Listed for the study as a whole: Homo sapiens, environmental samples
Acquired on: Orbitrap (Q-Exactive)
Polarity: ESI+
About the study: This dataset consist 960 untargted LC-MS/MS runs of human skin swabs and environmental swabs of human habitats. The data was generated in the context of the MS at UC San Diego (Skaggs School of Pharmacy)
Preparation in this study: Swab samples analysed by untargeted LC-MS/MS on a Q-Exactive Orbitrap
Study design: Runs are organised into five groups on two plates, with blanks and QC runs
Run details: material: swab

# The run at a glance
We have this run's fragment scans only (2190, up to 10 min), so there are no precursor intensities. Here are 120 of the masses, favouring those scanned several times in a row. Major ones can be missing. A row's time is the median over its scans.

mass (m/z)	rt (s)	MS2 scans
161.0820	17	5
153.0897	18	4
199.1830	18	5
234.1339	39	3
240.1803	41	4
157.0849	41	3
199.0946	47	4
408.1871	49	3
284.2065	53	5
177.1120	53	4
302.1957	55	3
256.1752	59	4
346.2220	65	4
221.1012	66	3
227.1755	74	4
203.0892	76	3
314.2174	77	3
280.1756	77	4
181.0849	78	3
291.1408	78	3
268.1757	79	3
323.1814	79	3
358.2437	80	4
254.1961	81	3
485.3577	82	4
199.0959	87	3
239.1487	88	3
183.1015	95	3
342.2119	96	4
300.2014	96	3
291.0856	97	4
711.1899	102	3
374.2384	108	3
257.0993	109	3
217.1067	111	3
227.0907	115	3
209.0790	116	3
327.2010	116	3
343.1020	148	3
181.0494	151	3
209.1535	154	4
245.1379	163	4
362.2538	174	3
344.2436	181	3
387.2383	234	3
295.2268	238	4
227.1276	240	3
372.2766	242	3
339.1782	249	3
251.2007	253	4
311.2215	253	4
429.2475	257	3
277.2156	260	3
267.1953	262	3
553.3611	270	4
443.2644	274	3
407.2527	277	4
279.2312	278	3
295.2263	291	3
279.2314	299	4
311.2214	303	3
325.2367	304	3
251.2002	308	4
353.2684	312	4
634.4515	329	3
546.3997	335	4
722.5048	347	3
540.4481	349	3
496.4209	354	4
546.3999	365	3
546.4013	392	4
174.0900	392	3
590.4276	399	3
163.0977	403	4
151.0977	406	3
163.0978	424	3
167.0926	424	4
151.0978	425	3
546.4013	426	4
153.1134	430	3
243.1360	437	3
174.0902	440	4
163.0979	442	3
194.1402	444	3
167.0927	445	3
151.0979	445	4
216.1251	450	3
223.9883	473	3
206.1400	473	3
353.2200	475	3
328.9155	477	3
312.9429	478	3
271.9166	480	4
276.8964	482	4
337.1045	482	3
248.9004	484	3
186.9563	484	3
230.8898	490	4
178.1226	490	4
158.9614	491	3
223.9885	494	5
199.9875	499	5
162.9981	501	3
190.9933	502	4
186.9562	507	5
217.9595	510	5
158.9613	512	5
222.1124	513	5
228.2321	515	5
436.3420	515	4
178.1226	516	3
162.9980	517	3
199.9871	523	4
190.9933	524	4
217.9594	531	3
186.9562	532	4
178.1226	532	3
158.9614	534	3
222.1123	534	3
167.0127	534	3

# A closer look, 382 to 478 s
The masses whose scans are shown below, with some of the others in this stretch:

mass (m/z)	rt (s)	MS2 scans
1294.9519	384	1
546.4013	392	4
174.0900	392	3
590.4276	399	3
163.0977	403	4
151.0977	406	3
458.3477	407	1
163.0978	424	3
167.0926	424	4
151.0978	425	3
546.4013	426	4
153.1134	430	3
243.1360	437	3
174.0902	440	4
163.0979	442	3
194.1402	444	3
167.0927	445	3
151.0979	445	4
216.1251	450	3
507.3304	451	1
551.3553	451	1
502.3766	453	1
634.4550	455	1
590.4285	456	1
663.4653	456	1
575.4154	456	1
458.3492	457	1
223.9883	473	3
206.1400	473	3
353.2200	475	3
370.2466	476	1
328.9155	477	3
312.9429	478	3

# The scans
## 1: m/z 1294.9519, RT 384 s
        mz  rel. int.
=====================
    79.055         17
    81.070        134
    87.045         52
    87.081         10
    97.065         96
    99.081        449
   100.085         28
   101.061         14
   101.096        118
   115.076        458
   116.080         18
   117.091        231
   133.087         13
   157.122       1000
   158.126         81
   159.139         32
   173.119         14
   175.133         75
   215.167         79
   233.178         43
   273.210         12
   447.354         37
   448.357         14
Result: By mass alone: 117.091 C6H13O2+, 115.076 C6H11O2+, 101.096 C6H13O+, 99.081 C6H11O+, 97.065 C6H9O+, 81.070 C6H9+.

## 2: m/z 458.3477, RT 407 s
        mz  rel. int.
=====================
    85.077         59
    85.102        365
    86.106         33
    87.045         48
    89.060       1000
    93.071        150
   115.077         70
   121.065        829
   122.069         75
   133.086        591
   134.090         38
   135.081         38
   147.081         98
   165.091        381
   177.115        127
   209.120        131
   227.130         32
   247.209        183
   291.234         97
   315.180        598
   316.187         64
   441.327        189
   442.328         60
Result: Likely formula C25H44O6 ([M+NH4]+, ion C25H48NO6+). (p = 0.99). Likely class: Benzene and substituted derivatives.
Peaks:
m/z 85.102 C6H13+
m/z 87.045 C4H7O2+
m/z 121.065 C8H9O+
m/z 147.081 C10H11O+
m/z 165.091 C10H13O2+
m/z 209.120 C15H15N+•
m/z 315.180 C16H27O6+ (C9H21N lost)
Ranked candidates for C25H44O6 [M+NH4]+:
CCCCCCC(C)(C)c1ccc(OCCOCCOCCOCCOCCO)cc1, p=28%
CCCCCCCCCc1ccc(OCCOCCOCCOCCOCCO)cc1, p=14%
other, p=58%

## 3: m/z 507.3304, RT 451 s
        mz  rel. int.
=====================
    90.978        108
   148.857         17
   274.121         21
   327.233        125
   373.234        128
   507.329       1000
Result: Composition C27H48NaO7+; not identified further. Another ion of the same compound would help confirm this.

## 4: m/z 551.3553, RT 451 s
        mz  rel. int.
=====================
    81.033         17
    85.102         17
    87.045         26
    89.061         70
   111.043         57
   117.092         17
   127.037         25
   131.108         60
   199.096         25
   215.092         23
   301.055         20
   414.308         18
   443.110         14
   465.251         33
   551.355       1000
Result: Composition C29H52NaO8+; not identified further. Another ion of the same compound would help confirm this.

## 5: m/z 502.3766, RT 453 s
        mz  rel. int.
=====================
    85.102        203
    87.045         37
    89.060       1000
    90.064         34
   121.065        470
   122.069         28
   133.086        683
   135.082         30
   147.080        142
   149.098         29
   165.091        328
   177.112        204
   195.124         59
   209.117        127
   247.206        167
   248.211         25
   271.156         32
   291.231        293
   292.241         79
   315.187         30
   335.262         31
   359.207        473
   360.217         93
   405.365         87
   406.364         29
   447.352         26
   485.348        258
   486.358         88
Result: Likely formula C27H48O7 ([M+NH4]+, ion C27H52NO7+). (p = 0.98). Likely class: Benzene and substituted derivatives.
Peaks:
m/z 85.102 C6H13+
m/z 121.065 C8H9O+
m/z 147.080 C10H11O+
m/z 165.091 C10H13O2+
m/z 195.124 C8H19O5+
m/z 209.117 C12H17O3+
m/z 247.206 C17H27O+
m/z 359.207 C18H31O7+ (C9H21N lost)
m/z 485.348 C27H49O7+ (NH3 lost)
Ranked candidates for C27H48O7 [M+NH4]+:
CCCCCCC(C)(C)c1ccc(OCCOCCOCCOCCOCCOCCO)cc1, p=21%
CCCCCCCCCc1ccc(OCCOCCOCCOCCOCCOCCO)cc1, p=14%
other, p=65%

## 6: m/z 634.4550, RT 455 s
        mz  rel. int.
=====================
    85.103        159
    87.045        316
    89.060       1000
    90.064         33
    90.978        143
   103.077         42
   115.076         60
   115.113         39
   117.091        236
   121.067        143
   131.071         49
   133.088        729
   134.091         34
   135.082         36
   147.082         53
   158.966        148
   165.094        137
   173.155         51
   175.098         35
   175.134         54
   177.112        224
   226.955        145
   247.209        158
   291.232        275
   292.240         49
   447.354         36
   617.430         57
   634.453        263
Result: By mass alone: 117.091 C6H13O2+, 89.060 C4H9O2+, 87.045 C4H7O2+. Often a marker: 89.060 (polyethylene glycol unit); isomers are possible.

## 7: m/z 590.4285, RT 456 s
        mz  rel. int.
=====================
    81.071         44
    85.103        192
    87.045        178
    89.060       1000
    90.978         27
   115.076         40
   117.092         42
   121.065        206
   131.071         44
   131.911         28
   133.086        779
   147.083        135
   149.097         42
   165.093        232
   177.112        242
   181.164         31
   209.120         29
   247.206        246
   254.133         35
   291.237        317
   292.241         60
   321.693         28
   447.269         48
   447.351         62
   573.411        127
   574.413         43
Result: By mass alone: 121.065 C8H9O+, 89.060 C4H9O2+. Often a marker: 89.060 (polyethylene glycol unit); isomers are possible.

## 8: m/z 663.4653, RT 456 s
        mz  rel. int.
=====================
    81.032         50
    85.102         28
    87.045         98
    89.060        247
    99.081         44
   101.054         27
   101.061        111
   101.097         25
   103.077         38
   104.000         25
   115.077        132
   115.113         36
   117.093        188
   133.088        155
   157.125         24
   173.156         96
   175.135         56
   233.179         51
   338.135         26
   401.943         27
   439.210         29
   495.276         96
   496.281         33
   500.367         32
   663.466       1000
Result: Tentative composition C33H68NaO11+. Another ion of the same compound would help confirm this.

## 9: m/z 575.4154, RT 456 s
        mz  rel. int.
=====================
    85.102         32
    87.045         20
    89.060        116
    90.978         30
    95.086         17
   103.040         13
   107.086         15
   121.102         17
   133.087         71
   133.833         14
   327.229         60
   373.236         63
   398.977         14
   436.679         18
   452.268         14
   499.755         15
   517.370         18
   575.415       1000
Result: By mass alone: 107.086 C8H11+, 95.086 C7H11+, 89.060 C4H9O2+, 87.045 C4H7O2+, 85.102 C6H13+. Often a marker: 89.060 (polyethylene glycol unit); isomers are possible.

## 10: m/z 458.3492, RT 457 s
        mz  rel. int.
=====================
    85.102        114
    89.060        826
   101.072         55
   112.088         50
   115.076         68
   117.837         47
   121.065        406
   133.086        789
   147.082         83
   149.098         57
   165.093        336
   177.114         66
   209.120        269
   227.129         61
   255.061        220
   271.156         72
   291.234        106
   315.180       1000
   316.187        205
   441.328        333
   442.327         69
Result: By mass alone: 121.065 C8H9O+, 115.076 C6H11O2+, 89.060 C4H9O2+. Often a marker: 89.060 (polyethylene glycol unit); isomers are possible. Ranked ion formulas (unconfirmed): C25H48NO6+, score 0.09.

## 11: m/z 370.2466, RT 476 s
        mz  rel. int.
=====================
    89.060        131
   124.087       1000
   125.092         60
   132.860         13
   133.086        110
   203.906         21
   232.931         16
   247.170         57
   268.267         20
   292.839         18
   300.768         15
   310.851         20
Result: By mass alone: 124.087 C6H10N3+, 89.060 C4H9O2+.

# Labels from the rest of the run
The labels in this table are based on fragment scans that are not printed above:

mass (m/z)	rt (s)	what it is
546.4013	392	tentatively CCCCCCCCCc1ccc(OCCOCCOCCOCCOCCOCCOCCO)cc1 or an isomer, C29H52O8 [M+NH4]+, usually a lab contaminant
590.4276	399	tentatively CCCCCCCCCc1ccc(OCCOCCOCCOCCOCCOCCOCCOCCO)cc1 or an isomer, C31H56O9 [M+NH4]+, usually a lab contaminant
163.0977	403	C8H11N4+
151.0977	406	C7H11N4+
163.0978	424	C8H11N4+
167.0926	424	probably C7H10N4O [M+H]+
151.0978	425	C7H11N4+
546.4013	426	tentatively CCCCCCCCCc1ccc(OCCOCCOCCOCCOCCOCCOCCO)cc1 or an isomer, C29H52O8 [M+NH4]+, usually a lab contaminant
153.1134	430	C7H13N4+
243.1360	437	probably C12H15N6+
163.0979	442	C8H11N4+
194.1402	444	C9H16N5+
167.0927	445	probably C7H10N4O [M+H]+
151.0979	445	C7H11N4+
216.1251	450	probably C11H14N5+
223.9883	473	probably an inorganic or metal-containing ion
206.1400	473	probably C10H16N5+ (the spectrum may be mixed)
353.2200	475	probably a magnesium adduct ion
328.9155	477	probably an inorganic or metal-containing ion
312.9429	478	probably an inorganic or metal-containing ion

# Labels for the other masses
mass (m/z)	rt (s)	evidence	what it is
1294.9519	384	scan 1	unlabelled
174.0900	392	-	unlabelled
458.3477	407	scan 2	probably C25H44O6 [M+NH4]+
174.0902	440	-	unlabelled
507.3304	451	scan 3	probably C27H48NaO7+
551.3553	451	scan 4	probably C29H52NaO8+
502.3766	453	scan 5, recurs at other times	probably C27H48O7 [M+NH4]+ (perhaps background, or a peak's tail)
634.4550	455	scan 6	unlabelled
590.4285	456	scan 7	unlabelled
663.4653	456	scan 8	tentatively C33H68NaO11+
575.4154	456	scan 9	unlabelled
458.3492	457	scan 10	unlabelled
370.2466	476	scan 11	unlabelled